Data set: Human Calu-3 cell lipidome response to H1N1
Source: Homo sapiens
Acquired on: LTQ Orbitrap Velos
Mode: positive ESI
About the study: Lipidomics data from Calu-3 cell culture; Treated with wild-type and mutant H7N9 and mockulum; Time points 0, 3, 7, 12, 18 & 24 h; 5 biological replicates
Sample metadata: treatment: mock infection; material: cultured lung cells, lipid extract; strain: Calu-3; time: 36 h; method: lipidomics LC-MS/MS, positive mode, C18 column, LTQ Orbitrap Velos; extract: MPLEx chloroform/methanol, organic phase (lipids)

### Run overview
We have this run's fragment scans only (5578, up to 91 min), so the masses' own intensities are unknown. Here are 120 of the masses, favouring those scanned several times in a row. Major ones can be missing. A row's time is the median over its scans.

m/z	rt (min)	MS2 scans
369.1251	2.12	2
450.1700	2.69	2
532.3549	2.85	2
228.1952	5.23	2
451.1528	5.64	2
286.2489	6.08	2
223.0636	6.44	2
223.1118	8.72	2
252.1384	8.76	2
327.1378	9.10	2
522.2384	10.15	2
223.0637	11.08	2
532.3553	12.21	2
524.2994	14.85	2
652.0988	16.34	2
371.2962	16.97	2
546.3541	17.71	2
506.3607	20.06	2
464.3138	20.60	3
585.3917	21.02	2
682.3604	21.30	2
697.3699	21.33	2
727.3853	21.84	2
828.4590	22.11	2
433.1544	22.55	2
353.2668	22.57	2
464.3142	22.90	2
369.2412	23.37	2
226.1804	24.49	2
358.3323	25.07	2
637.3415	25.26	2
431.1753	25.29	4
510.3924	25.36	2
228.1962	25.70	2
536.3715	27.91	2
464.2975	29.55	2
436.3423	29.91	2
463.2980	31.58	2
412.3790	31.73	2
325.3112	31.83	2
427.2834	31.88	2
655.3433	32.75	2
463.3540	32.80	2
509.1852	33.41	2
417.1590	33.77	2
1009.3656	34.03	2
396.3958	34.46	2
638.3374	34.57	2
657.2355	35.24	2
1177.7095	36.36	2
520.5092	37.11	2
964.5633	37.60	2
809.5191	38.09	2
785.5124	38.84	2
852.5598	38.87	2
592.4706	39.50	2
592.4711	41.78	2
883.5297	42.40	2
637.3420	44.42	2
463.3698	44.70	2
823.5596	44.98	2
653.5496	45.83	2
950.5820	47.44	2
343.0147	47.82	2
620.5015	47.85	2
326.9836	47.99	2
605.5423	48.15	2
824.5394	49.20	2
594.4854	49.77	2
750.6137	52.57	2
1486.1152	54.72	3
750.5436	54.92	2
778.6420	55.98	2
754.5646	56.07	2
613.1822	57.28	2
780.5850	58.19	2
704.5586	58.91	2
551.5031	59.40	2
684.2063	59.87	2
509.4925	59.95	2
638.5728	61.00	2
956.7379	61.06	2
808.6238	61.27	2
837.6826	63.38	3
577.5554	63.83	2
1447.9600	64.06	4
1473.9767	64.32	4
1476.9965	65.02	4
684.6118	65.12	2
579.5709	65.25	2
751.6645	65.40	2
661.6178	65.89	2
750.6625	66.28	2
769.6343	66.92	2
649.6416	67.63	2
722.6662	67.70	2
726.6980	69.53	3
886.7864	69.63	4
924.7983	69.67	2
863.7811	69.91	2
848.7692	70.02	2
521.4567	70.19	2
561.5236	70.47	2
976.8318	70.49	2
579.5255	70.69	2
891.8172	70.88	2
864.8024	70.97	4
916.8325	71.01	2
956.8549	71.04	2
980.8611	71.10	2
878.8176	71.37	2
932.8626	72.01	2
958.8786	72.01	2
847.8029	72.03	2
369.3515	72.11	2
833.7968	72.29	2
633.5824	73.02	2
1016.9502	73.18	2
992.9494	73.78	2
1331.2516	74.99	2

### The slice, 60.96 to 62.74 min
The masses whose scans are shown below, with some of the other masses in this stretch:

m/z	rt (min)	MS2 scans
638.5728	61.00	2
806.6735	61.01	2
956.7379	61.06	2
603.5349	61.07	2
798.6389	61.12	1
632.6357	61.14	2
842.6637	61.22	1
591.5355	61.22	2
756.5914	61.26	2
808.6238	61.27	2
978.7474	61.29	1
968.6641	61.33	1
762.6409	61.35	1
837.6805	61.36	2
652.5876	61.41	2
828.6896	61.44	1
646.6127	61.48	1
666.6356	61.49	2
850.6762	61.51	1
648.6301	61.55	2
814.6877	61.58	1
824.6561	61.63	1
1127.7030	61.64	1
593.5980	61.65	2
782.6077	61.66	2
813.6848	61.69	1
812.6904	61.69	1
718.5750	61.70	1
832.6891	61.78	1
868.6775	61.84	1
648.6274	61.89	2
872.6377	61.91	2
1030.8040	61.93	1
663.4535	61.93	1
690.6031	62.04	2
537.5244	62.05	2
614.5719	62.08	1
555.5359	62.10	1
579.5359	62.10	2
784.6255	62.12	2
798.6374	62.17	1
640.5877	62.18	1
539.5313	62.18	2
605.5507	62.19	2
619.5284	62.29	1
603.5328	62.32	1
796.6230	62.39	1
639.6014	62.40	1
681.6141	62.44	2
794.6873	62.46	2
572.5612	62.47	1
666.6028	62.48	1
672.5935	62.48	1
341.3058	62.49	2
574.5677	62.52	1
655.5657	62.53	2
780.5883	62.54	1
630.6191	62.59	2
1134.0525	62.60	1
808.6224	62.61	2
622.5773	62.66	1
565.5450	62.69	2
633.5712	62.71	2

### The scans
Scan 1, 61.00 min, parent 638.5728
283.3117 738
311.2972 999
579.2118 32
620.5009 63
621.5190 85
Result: Ion formula probably C39H76NO5+.

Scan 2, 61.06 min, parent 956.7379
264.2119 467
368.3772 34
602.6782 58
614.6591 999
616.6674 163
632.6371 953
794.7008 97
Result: A weak lead: Hex2Cer 42:1;O2, C54H103NO13, [M+H-H2O]+. A better scan would help confirm this. (p = 0.62).
Fragment ions:
614.6591 C43H84N+
632.6371 C42H82NO2+
794.7008 C52H92NO4+

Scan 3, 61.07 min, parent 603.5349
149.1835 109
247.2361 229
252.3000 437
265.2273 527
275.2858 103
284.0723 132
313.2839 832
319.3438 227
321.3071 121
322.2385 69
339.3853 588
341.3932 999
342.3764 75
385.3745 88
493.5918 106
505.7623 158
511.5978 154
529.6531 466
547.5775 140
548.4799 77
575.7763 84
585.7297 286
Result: Ion formula probably C39H71O4+.

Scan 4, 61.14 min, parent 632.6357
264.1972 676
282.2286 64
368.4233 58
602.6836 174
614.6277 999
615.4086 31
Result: Ion formula C42H82NO2+; adduct and structure open. A better scan would help confirm this.

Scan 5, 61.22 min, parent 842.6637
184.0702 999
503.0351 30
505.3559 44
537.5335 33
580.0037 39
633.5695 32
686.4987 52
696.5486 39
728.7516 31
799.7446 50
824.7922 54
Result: Ion formula C48H93NO8P+; adduct and structure open.

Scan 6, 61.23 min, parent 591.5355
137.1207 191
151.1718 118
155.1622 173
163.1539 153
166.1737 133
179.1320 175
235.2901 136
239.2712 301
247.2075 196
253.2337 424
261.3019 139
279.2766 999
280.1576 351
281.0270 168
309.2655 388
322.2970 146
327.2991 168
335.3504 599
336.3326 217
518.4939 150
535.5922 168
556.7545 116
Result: Ion formula C38H71O4+; adduct and structure open. A better scan would help confirm this.

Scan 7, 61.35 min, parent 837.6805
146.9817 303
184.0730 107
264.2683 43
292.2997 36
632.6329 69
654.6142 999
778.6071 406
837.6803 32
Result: Probably SM 42:1;O2, C47H95N2O6P, as [M+Na]+. (p = 0.81).
Fragment ions:
146.9817 C2H5NaO4P+
264.2683 C18H34N+
654.6142 C42H81NNaO2+
778.6071 C44H86NNaO6P+
837.6803 precursor

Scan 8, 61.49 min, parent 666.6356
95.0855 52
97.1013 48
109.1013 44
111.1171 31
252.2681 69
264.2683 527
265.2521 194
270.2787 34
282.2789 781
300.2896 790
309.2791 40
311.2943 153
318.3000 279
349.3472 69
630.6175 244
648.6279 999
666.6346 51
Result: A weak lead: Cer 42:1;O3, C42H83NO4, [M+H]+. (p = 0.58).
Fragment ions:
95.0855 C7H11+
97.1013 C7H13+
109.1013 C8H13+
252.2681 C17H34N+
264.2683 C18H34N+
265.2521 C18H33O+
282.2789 C18H36NO+
300.2896 C18H38NO2+
311.2943 C20H39O2+
318.3000 C18H40NO3+
349.3472 C24H45O+
630.6175 C42H80NO2+
648.6279 C42H82NO3+
666.6346 precursor

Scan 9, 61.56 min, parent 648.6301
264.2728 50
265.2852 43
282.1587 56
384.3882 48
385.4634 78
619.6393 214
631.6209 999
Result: Ion formula probably C42H82NO3+.

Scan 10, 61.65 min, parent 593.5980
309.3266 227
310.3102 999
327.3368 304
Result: [M+H]+ of C38H76N2O2; a weak lead is CCCCCCCCCCCCCCCCCC(=O)NCCNC(=O)CCCCCCCCCCCCCCCCC or something close to it. (p = 0.52). Likely class: Fatty Acyls.
Fragment ions:
309.3266 C20H41N2+
310.3102 C20H40NO+
327.3368 C20H43N2O+
Chance of each structure for C38H76N2O2 [M+H]+:
CCCCCCCCCCCCCCCCCC(=O)NCCNC(=O)CCCCCCCCCCCCCCCCC, p=0.48
none of these, p=0.52

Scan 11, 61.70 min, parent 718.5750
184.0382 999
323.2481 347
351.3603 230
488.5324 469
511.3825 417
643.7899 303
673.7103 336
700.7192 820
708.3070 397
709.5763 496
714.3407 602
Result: Ion formula probably C40H81NO7P+. A better scan would help confirm this.

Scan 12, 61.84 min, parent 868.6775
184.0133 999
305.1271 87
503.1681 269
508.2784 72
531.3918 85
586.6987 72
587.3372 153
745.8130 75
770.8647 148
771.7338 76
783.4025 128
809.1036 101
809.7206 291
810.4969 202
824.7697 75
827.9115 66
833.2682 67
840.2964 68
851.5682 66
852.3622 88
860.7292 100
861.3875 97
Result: Ion formula probably C50H95NO8P+. A better scan would help confirm this.

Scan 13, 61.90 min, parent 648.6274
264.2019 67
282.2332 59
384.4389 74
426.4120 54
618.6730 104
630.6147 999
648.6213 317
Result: Ion formula probably C42H82NO3+.

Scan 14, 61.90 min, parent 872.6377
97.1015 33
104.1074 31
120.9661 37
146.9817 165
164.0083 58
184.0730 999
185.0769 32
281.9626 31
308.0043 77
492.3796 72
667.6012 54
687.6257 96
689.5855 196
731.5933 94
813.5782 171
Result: Ion C48H91NO10P+, likely [M+H]+ of C48H90NO10P; structure open. (p = 0.75).
Fragment ions:
184.0730 C5H15NO4P+
492.3796 C26H55NO5P+
667.6012 C45H79O3+
687.6257 C45H83O4+
731.5933 C42H84O7P+

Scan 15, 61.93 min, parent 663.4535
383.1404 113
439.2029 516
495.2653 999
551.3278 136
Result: [M+H]+ of C42H63O4P; probably Tris(2,4-di-tert-butylphenyl)phosphate, CC(C)(C)c1ccc(OP(=O)(Oc2ccc(C(C)(C)C)cc2C(C)(C)C)Oc2ccc(C(C)(C)C)cc2C(C)(C)C)c(C(C)(C)C)c1 or a near isomer. (p = 0.83).
Fragment ions:
383.1404 C22H24O4P+
439.2029 C26H32O4P+
495.2653 C30H40O4P+
551.3278 C34H48O4P+
Chance of each structure for C42H63O4P [M+H]+:
Tris(2,4-di-tert-butylphenyl)phosphate, CC(C)(C)c1ccc(OP(=O)(Oc2ccc(C(C)(C)C)cc2C(C)(C)C)Oc2ccc(C(C)(C)C)cc2C(C)(C)C)c(C(C)(C)C)c1, p=0.43
tris(3,5-ditert-butylphenyl) phosphate, CC(C)(C)c1cc(OP(=O)(Oc2cc(C(C)(C)C)cc(C(C)(C)C)c2)Oc2cc(C(C)(C)C)cc(C(C)(C)C)c2)cc(C(C)(C)C)c1, p=0.03
none of these, p=0.54

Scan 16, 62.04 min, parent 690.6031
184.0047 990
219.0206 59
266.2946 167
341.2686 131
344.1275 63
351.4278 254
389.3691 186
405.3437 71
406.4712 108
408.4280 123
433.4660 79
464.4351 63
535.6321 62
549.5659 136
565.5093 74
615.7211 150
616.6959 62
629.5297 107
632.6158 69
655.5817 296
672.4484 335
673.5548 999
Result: Ion formula probably C43H80NO5+.

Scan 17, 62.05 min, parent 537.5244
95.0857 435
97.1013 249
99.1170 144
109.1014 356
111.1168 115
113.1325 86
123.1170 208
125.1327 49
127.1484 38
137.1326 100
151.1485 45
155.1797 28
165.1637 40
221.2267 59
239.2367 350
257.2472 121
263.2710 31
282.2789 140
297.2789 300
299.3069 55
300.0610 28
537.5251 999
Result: Formula candidates: C35H69O3+ 0.81. The first would be C35H68O3 as [M+H]+. Under C35H69O3+: fragment formulas: 297.2789 C19H37O2+, 257.2472 C16H33O2+, 239.2367 C16H31O+, 221.2267 C16H29+, 165.1637 C12H21+, 155.1797 C11H23+, 151.1485 C11H19+, 137.1326 C10H17+, 127.1484 C9H19+, 125.1327 C9H17+, 123.1170 C9H15+, 113.1325 C8H17+, 111.1168 C8H15+, 109.1014 C8H13+, 99.1170 C7H15+, 97.1013 C7H13+, 95.0857 C7H11+.

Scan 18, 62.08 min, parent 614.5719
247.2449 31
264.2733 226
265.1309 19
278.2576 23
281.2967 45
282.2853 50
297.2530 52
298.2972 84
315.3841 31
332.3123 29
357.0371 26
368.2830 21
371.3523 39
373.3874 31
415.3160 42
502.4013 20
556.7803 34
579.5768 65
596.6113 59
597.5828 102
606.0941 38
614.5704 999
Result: Ion formula probably C37H76NO5+. A better scan would help confirm this.

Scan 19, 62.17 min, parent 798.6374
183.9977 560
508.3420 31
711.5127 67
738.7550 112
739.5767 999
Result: Ion formula probably C46H89NO7P+. This ion alone may not settle the call. Much of the strong signal is not assigned to this ion.

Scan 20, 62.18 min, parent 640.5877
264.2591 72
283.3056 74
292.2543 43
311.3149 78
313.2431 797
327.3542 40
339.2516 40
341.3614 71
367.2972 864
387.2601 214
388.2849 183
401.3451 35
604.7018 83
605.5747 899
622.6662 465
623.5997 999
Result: Ion formula probably C39H78NO5+. Much of the strong signal is not assigned to this ion.

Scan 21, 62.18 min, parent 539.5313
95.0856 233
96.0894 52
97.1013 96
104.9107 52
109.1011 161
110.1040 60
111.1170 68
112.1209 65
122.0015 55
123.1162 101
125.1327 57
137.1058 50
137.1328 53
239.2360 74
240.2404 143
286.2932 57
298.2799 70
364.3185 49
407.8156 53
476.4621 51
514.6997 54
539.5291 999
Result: Low-mass fragments fit 137.1328 C10H17+, 125.1327 C9H17+, 123.1162 C9H15+, 111.1170 C8H15+, 109.1011 C8H13+, 97.1013 C7H13+, 95.0856 C7H11+.

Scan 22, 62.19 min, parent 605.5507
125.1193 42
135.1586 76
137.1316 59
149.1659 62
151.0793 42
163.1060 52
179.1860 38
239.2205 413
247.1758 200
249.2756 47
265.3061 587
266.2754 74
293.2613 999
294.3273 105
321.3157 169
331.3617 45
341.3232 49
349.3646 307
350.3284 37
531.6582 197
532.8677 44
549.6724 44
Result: Ion formula C39H73O4+; adduct and structure open. A better scan would help confirm this.

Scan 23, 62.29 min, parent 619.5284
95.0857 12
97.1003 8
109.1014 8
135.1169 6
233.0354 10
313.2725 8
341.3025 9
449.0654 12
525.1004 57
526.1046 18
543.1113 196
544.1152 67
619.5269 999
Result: Ion formula C37H72NaO5+; adduct and structure open.

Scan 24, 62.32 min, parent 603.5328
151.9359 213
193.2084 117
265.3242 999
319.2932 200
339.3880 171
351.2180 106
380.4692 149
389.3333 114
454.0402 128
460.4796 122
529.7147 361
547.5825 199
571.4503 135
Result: Ion formula probably C37H72NaO4+. This ion alone may not settle the call.

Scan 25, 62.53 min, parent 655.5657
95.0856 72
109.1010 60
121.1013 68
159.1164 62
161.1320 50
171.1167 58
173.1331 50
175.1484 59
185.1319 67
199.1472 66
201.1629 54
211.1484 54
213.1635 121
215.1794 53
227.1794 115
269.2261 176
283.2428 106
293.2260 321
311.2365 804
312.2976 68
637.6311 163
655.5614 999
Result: Formula candidates: C43H75O4+ 0.72. The first would be C43H74O4 as [M+H]+. Under C43H75O4+: fragments: 311.2365 C22H31O+, 293.2260 C22H29+, 283.2428 C21H31+, 269.2261 C20H29+, 227.1794 C17H23+, 215.1794 C16H23+, 213.1635 C16H21+, 211.1484 C16H19+, 201.1629 C15H21+, 185.1319 C14H17+, 175.1484 C13H19+, 173.1331 C13H17+, 171.1167 C13H15+, 161.1320 C12H17+, 159.1164 C12H15+, 121.1013 C9H13+, 109.1010 C8H13+, 95.0856 C7H11+.

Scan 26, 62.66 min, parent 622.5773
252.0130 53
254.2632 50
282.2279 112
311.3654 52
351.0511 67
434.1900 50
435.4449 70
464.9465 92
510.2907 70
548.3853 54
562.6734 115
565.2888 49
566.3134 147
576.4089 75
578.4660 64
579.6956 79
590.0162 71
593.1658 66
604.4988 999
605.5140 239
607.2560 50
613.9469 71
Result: Ion formula probably C39H76NO4+. This ion alone may not settle the call.

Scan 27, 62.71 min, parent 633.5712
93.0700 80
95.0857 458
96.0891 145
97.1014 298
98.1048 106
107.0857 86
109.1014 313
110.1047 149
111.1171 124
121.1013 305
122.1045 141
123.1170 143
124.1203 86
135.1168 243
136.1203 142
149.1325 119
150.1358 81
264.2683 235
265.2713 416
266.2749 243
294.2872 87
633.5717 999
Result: Low-mass fragments fit 149.1325 C11H17+, 135.1168 C10H15+, 123.1170 C9H15+, 121.1013 C9H13+, 111.1171 C8H15+, 109.1014 C8H13+, 107.0857 C8H11+, 97.1014 C7H13+, 95.0857 C7H11+, 93.0700 C7H9+.

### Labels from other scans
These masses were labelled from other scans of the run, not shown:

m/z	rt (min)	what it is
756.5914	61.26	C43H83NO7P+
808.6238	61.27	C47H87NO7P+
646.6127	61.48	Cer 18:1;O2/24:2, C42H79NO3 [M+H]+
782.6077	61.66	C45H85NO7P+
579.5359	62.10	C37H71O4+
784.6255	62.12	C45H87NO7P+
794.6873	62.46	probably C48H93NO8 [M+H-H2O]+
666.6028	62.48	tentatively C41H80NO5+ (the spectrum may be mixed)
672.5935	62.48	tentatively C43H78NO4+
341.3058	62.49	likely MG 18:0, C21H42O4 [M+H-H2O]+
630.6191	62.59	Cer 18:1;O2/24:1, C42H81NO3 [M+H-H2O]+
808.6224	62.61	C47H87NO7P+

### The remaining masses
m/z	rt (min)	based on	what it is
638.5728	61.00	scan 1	tentatively C39H76NO5+
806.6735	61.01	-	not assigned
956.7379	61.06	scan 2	tentatively Hex2Cer 42:1;O2, C54H103NO13 [M+H-H2O]+
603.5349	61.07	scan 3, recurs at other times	tentatively C39H71O4+ (perhaps background, or a peak's tail)
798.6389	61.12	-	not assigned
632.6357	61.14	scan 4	probably C42H82NO2+
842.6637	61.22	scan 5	probably C48H93NO8P+
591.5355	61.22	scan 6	probably C38H71O4+
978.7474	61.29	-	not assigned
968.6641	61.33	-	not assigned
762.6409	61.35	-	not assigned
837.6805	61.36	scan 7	likely SM 42:1;O2, C47H95N2O6P [M+Na]+
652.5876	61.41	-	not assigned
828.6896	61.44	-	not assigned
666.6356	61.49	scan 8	tentatively Cer 42:1;O3, C42H83NO4 [M+H]+
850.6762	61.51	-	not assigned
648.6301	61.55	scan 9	tentatively C42H82NO3+
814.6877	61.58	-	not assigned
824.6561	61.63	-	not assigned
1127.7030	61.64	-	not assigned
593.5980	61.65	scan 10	tentatively CCCCCCCCCCCCCCCCCC(=O)NCCNC(=O)CCCCCCCCCCCCCCCCC or an isomer, C38H76N2O2 [M+H]+, usually a lab contaminant
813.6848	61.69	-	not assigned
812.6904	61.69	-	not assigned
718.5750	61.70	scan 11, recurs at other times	tentatively C40H81NO7P+ (perhaps background, or a peak's tail)
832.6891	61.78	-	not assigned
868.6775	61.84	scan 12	tentatively C50H95NO8P+
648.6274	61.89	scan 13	tentatively C42H82NO3+
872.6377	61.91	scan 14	probably C48H90NO10P [M+H]+
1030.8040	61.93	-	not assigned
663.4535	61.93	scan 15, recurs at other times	likely Tris(2,4-di-tert-butylphenyl)phosphate or an isomer, C42H63O4P [M+H]+, usually a lab contaminant (perhaps background, or a peak's tail)
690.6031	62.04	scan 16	tentatively C43H80NO5+
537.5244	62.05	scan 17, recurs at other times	not assigned (perhaps background, or a peak's tail)
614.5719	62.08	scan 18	tentatively C37H76NO5+
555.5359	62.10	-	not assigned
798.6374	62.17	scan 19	tentatively C46H89NO7P+ (the spectrum may be mixed)
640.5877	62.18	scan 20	tentatively C39H78NO5+ (the spectrum may be mixed)
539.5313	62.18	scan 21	not assigned
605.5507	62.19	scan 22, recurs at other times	probably C39H73O4+ (perhaps background, or a peak's tail)
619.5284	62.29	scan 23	probably C37H72NaO5+
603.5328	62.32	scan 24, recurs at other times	tentatively C37H72NaO4+ (perhaps background, or a peak's tail)
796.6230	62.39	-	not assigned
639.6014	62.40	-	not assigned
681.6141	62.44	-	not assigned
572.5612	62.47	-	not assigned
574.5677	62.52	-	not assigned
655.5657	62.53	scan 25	not assigned
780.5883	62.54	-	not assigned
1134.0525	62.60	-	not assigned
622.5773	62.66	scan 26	tentatively C39H76NO4+
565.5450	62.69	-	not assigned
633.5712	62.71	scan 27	not assigned